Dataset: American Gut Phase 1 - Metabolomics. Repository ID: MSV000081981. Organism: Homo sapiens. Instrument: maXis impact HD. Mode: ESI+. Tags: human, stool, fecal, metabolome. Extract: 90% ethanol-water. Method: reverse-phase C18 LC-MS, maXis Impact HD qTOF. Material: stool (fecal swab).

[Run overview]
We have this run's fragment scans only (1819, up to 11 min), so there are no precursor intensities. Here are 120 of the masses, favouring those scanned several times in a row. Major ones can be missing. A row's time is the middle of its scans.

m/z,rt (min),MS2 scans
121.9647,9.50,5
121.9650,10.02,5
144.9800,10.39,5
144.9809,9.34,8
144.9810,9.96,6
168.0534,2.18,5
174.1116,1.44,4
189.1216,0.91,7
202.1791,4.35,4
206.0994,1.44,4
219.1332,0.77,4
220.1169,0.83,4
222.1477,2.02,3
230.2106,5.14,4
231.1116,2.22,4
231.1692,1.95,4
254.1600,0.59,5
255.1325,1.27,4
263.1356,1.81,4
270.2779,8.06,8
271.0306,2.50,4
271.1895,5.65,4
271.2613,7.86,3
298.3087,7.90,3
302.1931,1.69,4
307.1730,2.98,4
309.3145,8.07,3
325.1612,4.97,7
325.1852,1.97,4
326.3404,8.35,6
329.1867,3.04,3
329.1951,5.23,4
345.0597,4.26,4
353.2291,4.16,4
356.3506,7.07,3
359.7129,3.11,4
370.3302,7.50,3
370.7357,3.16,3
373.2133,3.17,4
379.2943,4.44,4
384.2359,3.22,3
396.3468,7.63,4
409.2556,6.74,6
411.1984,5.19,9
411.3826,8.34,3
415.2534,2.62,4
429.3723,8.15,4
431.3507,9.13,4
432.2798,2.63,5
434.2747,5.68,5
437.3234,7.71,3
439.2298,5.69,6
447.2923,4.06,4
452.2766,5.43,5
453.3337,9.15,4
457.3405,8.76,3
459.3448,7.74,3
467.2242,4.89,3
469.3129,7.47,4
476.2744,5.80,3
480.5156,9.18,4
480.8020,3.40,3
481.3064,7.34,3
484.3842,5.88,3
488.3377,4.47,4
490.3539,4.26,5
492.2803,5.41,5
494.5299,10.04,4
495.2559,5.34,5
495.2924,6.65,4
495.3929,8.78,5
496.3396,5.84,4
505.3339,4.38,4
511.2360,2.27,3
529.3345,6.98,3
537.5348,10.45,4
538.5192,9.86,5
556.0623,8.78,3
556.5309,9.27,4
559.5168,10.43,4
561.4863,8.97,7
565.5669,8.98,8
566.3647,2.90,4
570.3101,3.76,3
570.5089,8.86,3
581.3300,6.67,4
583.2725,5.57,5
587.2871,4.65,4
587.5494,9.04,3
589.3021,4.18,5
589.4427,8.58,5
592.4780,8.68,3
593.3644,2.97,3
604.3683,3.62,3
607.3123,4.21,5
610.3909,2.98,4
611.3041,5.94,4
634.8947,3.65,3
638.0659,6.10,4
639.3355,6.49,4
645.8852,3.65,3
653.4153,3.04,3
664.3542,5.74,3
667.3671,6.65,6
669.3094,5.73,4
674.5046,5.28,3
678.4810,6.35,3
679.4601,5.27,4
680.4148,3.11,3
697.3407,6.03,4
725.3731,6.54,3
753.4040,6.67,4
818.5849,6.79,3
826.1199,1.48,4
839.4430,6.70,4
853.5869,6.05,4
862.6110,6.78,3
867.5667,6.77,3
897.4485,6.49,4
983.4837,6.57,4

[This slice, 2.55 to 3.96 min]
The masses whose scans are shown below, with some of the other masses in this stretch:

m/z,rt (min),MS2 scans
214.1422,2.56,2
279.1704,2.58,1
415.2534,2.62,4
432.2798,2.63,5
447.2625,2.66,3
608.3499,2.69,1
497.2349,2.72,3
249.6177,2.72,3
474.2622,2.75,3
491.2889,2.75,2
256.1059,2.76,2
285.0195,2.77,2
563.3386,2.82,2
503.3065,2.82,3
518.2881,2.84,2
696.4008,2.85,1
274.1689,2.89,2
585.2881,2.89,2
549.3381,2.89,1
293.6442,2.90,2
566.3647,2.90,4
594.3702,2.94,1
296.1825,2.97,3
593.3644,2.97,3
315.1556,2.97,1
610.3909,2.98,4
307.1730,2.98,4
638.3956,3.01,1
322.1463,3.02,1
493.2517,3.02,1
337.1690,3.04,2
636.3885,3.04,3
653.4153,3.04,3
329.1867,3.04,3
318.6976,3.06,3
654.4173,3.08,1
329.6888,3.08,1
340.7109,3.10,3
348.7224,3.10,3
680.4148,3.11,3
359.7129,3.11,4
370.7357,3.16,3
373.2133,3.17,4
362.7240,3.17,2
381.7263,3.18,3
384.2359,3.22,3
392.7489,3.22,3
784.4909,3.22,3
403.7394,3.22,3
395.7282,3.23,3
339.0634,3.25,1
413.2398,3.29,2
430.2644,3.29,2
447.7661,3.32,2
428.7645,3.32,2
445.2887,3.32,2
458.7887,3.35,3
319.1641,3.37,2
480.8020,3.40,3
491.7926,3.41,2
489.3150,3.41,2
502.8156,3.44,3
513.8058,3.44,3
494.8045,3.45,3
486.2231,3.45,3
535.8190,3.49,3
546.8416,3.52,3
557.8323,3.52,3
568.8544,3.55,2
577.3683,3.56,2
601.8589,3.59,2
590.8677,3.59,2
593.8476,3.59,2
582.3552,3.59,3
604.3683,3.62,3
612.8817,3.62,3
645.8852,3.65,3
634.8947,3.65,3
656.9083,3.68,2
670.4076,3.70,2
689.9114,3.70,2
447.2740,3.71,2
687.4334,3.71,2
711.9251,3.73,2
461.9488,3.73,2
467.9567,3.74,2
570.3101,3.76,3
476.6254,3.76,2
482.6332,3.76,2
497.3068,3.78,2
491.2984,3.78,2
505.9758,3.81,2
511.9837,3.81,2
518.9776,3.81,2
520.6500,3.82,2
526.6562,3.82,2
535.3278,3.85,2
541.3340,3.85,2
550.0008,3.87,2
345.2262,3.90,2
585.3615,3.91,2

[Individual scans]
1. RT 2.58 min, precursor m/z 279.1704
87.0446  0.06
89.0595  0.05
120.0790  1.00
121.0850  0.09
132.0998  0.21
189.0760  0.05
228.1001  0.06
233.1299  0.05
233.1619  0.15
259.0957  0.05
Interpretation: C15H23N2O3+; most likely C15H22N2O3 as [M+H]+. No structure assigned. Estimated probability 0.93. Class: Carboxylic acids and derivatives.
Assigned peaks:
- 233.1619 C14H21N2O+ (loss of CH2O2)
- 120.0790 C8H10N+
- 87.0446 C4H7O2+

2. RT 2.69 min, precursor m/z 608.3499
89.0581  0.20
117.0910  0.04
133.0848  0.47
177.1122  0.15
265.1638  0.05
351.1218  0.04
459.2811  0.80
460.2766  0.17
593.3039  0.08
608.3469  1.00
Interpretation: Low-mass fragments fit 117.0910 C6H13O2+, 89.0581 C4H9O2+. No formula scored well. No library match.

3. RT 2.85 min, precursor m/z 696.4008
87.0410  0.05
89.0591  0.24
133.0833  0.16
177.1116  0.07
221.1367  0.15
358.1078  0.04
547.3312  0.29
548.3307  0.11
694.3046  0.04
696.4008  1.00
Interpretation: Ion formula probably C29H62NO17+. Estimated probability 0.61.
Assigned peaks:
- 696.4008 precursor
- 547.3312 C24H51O13+
- 221.1367 C10H21O5+
- 177.1116 C8H17O4+
- 89.0591 C4H9O2+
Structure candidates for C29H58O17 [M+NH4]+, most likely first:
- O=C(OCCOCCOCCOCCOCCOCCOCCO)OCCOCCOCCOCCOCCOCCOCCO (15%)
- other (85%)

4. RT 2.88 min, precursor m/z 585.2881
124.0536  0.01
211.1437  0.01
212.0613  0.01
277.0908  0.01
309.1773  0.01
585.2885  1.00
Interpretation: Ion formula probably C24H50KO13+. A better scan would help confirm this.

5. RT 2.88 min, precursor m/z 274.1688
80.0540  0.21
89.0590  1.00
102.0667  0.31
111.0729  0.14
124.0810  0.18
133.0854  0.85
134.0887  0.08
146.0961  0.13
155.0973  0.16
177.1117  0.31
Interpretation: No formula scored well. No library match.

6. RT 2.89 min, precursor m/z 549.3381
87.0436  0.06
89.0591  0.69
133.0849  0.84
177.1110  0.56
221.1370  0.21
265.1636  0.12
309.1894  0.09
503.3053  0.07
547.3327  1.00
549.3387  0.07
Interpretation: Low-mass fragments fit 89.0591 C4H9O2+, 87.0436 C4H7O2+. No formula scored well. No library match.

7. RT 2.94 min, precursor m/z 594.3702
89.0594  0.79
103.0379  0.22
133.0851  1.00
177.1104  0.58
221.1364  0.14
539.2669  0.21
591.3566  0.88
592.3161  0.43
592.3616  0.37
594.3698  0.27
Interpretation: C25H56NO14+; most likely C25H52O14 as [M+NH4]+. No structure assigned. Estimated probability 0.93. Class: Organooxygen compounds.
Assigned peaks:
- 594.3698 precursor
- 221.1364 C10H21O5+
- 177.1104 C8H17O4+
- 133.0851 C6H13O3+
- 103.0379 C4H7O3+
- 89.0594 C4H9O2+

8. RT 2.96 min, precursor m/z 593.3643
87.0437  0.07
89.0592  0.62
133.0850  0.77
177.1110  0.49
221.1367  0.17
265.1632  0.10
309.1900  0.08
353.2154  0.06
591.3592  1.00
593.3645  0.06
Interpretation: Low-mass fragments fit 89.0592 C4H9O2+, 87.0437 C4H7O2+. No formula scored well. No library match.

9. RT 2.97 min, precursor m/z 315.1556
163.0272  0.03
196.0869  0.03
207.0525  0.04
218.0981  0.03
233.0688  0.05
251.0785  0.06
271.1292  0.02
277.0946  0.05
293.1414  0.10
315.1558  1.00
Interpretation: No formula scored well. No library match.

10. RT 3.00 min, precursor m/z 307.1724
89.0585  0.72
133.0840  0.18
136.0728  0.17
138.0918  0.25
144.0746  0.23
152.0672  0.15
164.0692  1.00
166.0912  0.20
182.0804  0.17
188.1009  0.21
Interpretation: Low-mass fragments fit 89.0585 C4H9O2+. No formula scored well. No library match.

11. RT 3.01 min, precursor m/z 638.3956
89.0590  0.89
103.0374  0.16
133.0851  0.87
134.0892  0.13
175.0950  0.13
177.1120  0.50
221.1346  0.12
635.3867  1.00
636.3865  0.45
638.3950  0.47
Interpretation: C27H60NO15+; most likely C27H56O15 as [M+NH4]+. No structure assigned. Estimated probability 0.88. Class: Organooxygen compounds.
Assigned peaks:
- 638.3950 precursor
- 177.1120 C8H17O4+
- 175.0950 C8H15O4+
- 133.0851 C6H13O3+
- 103.0374 C4H7O3+
- 89.0590 C4H9O2+
Structure candidates for C27H56O15 [M+NH4]+, most likely first:
- OCCOCCOCCOCCOCCOCCOCCOCCOCCOCCOCCOCCOCCOCO (in silico) (6%)
- OCCOCCOCCOCCOCCOCCOCCOCCOCCOCCOCCOCCOCC(O)CO (in silico) (5%)
- other (89%)

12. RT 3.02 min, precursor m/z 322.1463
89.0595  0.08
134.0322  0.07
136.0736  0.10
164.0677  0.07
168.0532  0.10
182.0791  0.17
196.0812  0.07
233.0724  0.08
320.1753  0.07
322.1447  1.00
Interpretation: Low-mass fragments fit 89.0595 C4H9O2+. No formula scored well. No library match.

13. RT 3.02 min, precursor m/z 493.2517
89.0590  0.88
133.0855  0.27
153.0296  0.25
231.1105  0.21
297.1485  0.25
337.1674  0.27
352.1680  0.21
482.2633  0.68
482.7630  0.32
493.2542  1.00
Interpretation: Low-mass fragments fit 89.0590 C4H9O2+. No formula scored well. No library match.

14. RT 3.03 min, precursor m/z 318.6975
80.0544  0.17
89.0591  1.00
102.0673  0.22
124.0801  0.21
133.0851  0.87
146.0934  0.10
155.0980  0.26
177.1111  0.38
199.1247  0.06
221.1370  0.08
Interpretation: Low-mass fragments fit 89.0591 C4H9O2+. No formula scored well. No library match.

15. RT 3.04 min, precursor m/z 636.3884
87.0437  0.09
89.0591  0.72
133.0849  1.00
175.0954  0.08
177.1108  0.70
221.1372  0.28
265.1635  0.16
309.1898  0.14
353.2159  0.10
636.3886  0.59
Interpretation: Low-mass fragments fit 89.0591 C4H9O2+, 87.0437 C4H7O2+. No formula scored well. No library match.

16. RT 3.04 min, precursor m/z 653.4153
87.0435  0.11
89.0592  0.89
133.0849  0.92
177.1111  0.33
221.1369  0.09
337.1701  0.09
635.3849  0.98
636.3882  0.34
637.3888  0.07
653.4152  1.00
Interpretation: Low-mass fragments fit 89.0592 C4H9O2+, 87.0435 C4H7O2+. No formula scored well. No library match.

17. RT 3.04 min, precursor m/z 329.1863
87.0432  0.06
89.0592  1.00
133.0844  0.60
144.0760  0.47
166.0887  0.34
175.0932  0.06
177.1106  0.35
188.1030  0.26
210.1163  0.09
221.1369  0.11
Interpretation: Low-mass fragments fit 89.0592 C4H9O2+, 87.0432 C4H7O2+. No formula scored well. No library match.

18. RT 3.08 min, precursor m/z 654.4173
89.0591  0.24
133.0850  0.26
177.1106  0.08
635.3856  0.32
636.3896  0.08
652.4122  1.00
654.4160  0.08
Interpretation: [M+NH4]+ of C28H58O15, probably HO-PEG14-OH, OCCOCCOCCOCCOCCOCCOCCOCCOCCOCCOCCOCCOCCOCCO. The selected precursor is its M+2 isotope peak. Estimated probability 0.71.

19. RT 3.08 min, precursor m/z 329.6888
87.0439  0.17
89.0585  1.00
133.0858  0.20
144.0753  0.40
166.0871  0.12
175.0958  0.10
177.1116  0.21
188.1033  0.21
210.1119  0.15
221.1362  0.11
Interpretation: Low-mass fragments fit 89.0585 C4H9O2+, 87.0439 C4H7O2+. No formula scored well. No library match.

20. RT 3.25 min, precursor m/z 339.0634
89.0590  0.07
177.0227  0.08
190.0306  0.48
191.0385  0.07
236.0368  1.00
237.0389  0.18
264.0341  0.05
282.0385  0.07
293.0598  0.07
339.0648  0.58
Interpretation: C14H15N2O6S+; most likely C14H14N2O6S as [M+H]+. No structure assigned. Estimated probability 0.93. Class: Carboxylic acids and derivatives.
Assigned peaks:
- 339.0648 precursor
- 236.0368 C11H10NO3S+
- 190.0306 C10H8NOS+
- 89.0590 C4H9O2+

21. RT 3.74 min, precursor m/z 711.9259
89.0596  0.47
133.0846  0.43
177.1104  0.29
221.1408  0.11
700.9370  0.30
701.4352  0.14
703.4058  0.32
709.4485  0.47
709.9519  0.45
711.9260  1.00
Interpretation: Low-mass fragments fit 89.0596 C4H9O2+. No formula scored well. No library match.

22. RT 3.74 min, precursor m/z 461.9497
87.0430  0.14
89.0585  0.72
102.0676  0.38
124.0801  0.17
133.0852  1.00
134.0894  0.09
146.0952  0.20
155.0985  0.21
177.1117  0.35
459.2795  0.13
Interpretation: Low-mass fragments fit 146.0952 C10H12N+, 89.0585 C4H9O2+, 87.0430 C4H7O2+. No formula scored well. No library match.

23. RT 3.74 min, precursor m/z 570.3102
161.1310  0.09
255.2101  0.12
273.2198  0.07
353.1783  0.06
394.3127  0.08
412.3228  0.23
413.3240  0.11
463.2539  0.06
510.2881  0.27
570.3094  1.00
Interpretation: C29H48NO8S+; most likely C29H47NO8S as [M+H]+. No structure assigned. Estimated probability 0.87. Class: Steroids and steroid derivatives. A better scan would help confirm this.
Assigned peaks:
- 570.3094 precursor
- 510.2881 C27H44NO6S+ (loss of C2H4O2)
- 353.1783 C19H29O4S+
- 273.2198 C19H29O+
- 255.2101 C19H27+
- 161.1310 C12H17+

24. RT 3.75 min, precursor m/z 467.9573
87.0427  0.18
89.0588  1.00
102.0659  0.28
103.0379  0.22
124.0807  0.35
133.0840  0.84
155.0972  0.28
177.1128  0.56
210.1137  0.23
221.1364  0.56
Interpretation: Low-mass fragments fit 103.0379 C4H7O3+, 89.0588 C4H9O2+, 87.0427 C4H7O2+. No formula scored well. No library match.

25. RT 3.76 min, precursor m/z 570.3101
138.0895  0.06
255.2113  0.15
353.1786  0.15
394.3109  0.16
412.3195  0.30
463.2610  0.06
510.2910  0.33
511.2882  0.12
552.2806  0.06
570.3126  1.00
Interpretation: No formula scored well. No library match.

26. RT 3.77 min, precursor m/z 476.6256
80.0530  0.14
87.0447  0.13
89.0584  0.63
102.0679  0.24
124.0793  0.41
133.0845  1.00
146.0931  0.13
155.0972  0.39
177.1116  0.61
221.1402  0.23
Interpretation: Low-mass fragments fit 89.0584 C4H9O2+, 87.0447 C4H7O2+. No formula scored well. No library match.

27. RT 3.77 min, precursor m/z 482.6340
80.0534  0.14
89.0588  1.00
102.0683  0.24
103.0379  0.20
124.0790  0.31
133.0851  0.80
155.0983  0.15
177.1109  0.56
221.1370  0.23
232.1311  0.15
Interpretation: Low-mass fragments fit 103.0379 C4H7O3+, 89.0588 C4H9O2+. No formula scored well. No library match.

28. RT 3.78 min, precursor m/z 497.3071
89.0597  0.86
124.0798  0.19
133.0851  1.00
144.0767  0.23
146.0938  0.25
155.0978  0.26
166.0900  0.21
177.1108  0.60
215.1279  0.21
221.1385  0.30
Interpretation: Ion formula probably C27H45O8+. A better scan would help confirm this. Estimated probability 0.59.
Assigned peaks:
- 215.1279 C11H19O4+

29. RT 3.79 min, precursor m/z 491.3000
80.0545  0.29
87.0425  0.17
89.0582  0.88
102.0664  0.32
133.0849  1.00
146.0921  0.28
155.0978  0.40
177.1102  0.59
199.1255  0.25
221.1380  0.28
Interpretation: Ion formula probably C28H43O7+. This ion alone may not settle the call. Estimated probability 0.64.
Assigned peaks:
- 87.0425 C4H7O2+

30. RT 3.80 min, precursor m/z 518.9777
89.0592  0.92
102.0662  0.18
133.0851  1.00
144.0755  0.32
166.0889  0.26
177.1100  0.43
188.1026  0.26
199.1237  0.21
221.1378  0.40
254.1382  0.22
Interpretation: Low-mass fragments fit 89.0592 C4H9O2+. No formula scored well. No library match.

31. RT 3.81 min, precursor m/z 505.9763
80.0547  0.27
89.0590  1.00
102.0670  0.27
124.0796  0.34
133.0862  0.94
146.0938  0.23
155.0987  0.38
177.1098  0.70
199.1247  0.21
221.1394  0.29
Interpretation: Low-mass fragments fit 89.0590 C4H9O2+. No formula scored well. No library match.

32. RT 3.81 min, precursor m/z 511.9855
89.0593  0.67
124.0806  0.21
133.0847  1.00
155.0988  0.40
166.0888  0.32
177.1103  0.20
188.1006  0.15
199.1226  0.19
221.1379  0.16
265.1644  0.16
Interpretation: Low-mass fragments fit 89.0593 C4H9O2+. No formula scored well. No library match.

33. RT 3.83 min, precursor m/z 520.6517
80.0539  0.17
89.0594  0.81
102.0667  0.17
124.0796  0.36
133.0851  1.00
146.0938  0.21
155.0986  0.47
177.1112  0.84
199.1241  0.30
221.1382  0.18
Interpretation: Low-mass fragments fit 89.0594 C4H9O2+. No formula scored well. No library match.

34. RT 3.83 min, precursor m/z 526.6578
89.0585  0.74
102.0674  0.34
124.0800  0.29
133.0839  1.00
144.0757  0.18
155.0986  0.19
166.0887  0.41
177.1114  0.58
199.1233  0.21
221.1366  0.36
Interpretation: Low-mass fragments fit 89.0585 C4H9O2+. No formula scored well. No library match.

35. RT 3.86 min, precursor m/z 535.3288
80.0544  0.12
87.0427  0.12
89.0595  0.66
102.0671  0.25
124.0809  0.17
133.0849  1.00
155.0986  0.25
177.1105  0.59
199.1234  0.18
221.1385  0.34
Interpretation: Low-mass fragments fit 89.0595 C4H9O2+, 87.0427 C4H7O2+. No formula scored well. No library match.

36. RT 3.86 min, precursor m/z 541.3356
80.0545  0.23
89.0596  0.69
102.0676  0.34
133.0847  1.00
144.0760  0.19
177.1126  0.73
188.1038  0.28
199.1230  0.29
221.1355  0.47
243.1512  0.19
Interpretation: Low-mass fragments fit 89.0596 C4H9O2+. No formula scored well. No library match.

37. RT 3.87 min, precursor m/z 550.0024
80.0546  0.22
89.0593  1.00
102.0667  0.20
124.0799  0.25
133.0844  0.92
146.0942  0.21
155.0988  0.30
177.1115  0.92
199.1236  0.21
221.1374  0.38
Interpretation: Low-mass fragments fit 89.0593 C4H9O2+. No formula scored well. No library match.

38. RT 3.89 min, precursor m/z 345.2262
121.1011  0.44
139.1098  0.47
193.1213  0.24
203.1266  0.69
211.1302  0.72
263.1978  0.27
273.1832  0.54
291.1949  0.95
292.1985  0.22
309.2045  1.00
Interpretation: C18H33O6+; most likely C18H32O6 as [M+H]+. No structure assigned. Estimated probability 0.81. Class: Fatty Acyls.
Assigned peaks:
- 309.2045 C18H29O4+ (loss of 2 H2O)
- 291.1949 C18H27O3+ (loss of 3 H2O)
- 273.1832 C18H25O2+
- 263.1978 C17H27O2+
- 211.1302 C12H19O3+
- 203.1266 C10H19O4+
- 139.1098 C9H15O+
- 121.1011 C9H13+
Structure candidates for C18H32O6 [M+H]+, most likely first:
- delta14-9-PhytoF, CCC(O)C=CC(O)C1CC(O)C(CCCCCCCC(=O)O)O1 (20%)
- delta10-13-PhytoF, CCC1OC(C(O)C=CC(O)CCCCCCCC(=O)O)CC1O (16%)
- delta14-10-PhytoF, CCC(O)C=CC1OC(C(O)CCCCCCCC(=O)O)CC1O (9%)
- 6-(carboxymethyl)-3-ethyl-9-propylundecanedioic acid, CCCC(CCC(CCC(CC)CC(=O)O)CC(=O)O)CC(=O)O (3%)
- other (52%)

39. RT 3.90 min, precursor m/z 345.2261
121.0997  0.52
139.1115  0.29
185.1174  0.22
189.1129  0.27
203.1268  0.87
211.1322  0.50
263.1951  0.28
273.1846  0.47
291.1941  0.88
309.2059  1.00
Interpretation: C18H33O6+; most likely C18H32O6 as [M+H]+. No structure assigned. Estimated probability 0.92.
Assigned peaks:
- 309.2059 C18H29O4+ (loss of 2 H2O)
- 291.1941 C18H27O3+ (loss of 3 H2O)
- 273.1846 C18H25O2+
- 211.1322 C12H19O3+
- 203.1268 C10H19O4+
- 185.1174 C10H17O3+
- 139.1115 C9H15O+
- 121.0997 C9H13+

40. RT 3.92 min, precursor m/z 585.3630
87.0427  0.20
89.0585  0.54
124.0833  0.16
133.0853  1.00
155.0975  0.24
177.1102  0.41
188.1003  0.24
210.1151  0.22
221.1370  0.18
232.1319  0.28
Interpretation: Low-mass fragments fit 89.0585 C4H9O2+, 87.0427 C4H7O2+. No formula scored well. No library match.

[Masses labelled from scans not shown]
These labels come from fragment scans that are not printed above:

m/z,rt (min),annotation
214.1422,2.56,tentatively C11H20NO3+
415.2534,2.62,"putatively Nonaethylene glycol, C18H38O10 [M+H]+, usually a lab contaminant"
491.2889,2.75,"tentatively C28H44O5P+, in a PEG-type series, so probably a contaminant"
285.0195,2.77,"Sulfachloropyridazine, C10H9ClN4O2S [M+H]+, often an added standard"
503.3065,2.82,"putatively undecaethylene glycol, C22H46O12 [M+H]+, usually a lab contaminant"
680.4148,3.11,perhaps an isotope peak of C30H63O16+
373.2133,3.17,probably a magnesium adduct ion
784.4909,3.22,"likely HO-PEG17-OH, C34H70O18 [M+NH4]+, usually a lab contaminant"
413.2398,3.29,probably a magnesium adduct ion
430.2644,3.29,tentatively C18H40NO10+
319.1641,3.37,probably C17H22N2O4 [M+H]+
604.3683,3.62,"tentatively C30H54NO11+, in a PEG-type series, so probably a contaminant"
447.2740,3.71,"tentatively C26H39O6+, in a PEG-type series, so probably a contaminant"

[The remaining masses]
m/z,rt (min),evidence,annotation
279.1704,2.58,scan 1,probably C15H22N2O3 [M+H]+
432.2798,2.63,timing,"probably [M+NH4]+ of the molecule that gives 415.2534 (putatively Nonaethylene glycol), usually a lab contaminant"
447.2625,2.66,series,"likely a PEG-type polymer or detergent, one of a series with steps of C2H4O"
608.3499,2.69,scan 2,unassigned
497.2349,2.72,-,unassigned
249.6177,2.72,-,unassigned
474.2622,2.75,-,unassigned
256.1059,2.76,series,"likely a PEG-type polymer or detergent, one of a series with steps of C2H4O"
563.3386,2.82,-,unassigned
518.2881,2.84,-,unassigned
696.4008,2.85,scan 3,tentatively C29H62NO17+
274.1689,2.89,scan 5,unassigned
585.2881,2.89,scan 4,tentatively C24H50KO13+
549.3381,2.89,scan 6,unassigned
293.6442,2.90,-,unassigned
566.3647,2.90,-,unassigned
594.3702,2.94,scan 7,probably C25H52O14 [M+NH4]+
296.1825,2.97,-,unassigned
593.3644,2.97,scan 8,unassigned
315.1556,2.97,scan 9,unassigned
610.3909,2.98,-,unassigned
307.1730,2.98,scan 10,unassigned
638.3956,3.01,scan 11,probably C27H56O15 [M+NH4]+
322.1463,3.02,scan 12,unassigned
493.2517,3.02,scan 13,unassigned
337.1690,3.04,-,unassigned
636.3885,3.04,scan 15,unassigned
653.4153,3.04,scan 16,unassigned
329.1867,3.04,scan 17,unassigned
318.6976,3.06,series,"likely a PEG-type polymer or detergent, one of a series with steps of C2H4O"
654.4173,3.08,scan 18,perhaps an isotope peak of C28H62NO15+
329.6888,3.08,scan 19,unassigned
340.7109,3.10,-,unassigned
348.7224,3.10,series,"likely a PEG-type polymer or detergent, one of a series with steps of C2H4O"
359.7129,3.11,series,"likely a PEG-type polymer or detergent, one of a series with steps of C2H4O"
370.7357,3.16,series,"likely a PEG-type polymer or detergent, one of a series with steps of C2H4O"
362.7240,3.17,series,"likely a PEG-type polymer or detergent, one of a series with steps of C2H4O"
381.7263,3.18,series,"likely a PEG-type polymer or detergent, one of a series with steps of C2H4O"
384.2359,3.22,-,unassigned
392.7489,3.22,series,"likely a PEG-type polymer or detergent, one of a series with steps of C2H4O"
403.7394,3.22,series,"likely a PEG-type polymer or detergent, one of a series with steps of C2H4O"
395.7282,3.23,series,"likely a PEG-type polymer or detergent, one of a series with steps of C2H4O"
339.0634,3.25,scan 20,probably C14H14N2O6S [M+H]+
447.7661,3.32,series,"likely a PEG-type polymer or detergent, one of a series with steps of C2H4O"
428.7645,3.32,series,"likely a PEG-type polymer or detergent, one of a series with steps of C2H4O"
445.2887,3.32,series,"likely a PEG-type polymer or detergent, one of a series with steps of C2H4O"
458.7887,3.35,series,"likely a PEG-type polymer or detergent, one of a series with steps of C2H4O"
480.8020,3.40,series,"likely a PEG-type polymer or detergent, one of a series with steps of C2H4O"
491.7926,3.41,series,"likely a PEG-type polymer or detergent, one of a series with steps of C2H4O"
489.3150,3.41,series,"likely a PEG-type polymer or detergent, one of a series with steps of C2H4O"
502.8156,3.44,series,"likely a PEG-type polymer or detergent, one of a series with steps of C2H4O"
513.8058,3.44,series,"likely a PEG-type polymer or detergent, one of a series with steps of C2H4O"
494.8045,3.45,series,"likely a PEG-type polymer or detergent, one of a series with steps of C2H4O"
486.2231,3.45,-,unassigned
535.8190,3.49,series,"likely a PEG-type polymer or detergent, one of a series with steps of C2H4O"
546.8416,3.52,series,"likely a PEG-type polymer or detergent, one of a series with steps of C2H4O"
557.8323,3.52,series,"likely a PEG-type polymer or detergent, one of a series with steps of C2H4O"
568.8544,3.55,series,"likely a PEG-type polymer or detergent, one of a series with steps of C2H4O"
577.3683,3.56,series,"likely a PEG-type polymer or detergent, one of a series with steps of C2H4O"
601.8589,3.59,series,"likely a PEG-type polymer or detergent, one of a series with steps of C2H4O"
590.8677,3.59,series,"likely a PEG-type polymer or detergent, one of a series with steps of C2H4O"
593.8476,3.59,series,"likely a PEG-type polymer or detergent, one of a series with steps of C2H4O"
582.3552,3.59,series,"likely a PEG-type polymer or detergent, one of a series with steps of C2H4O"
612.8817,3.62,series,"likely a PEG-type polymer or detergent, one of a series with steps of C2H4O"
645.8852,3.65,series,"likely a PEG-type polymer or detergent, one of a series with steps of C2H4O"
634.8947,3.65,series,"likely a PEG-type polymer or detergent, one of a series with steps of C2H4O"
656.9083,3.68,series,"likely a PEG-type polymer or detergent, one of a series with steps of C2H4O"
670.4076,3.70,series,"likely a PEG-type polymer or detergent, one of a series with steps of C2H4O"
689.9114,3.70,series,"likely a PEG-type polymer or detergent, one of a series with steps of C2H4O"
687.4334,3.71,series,"likely a PEG-type polymer or detergent, one of a series with steps of C2H4O"
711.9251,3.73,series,"likely a PEG-type polymer or detergent, one of a series with steps of C2H4O"
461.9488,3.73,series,"likely a PEG-type polymer or detergent, one of a series with steps of C2H4O"
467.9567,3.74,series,"likely a PEG-type polymer or detergent, one of a series with steps of C2H4O"
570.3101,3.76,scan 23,probably C29H47NO8S [M+H]+
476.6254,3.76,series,"likely a PEG-type polymer or detergent, one of a series with steps of C2H4O"
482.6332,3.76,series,"likely a PEG-type polymer or detergent, one of a series with steps of C2H4O"
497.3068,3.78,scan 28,"tentatively C27H45O8+, in a PEG-type series, so probably a contaminant"
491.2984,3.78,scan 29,"tentatively C28H43O7+, in a PEG-type series, so probably a contaminant"
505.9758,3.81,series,"likely a PEG-type polymer or detergent, one of a series with steps of C2H4O"
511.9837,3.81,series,"likely a PEG-type polymer or detergent, one of a series with steps of C2H4O"
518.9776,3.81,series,"likely a PEG-type polymer or detergent, one of a series with steps of C2H4O"
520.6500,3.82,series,"likely a PEG-type polymer or detergent, one of a series with steps of C2H4O"
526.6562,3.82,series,"likely a PEG-type polymer or detergent, one of a series with steps of C2H4O"
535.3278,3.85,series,"likely a PEG-type polymer or detergent, one of a series with steps of C2H4O"
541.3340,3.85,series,"likely a PEG-type polymer or detergent, one of a series with steps of C2H4O"
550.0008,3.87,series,"likely a PEG-type polymer or detergent, one of a series with steps of C2H4O"
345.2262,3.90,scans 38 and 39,probably C18H32O6 [M+H]+
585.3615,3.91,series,"likely a PEG-type polymer or detergent, one of a series with steps of C2H4O"

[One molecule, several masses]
- At 2.62 min, 2 masses probably come from one molecule, putatively Nonaethylene glycol (C18H38O10), usually a lab contaminant: 415.2534 [M+H]+ and 432.2798 [M+NH4]+.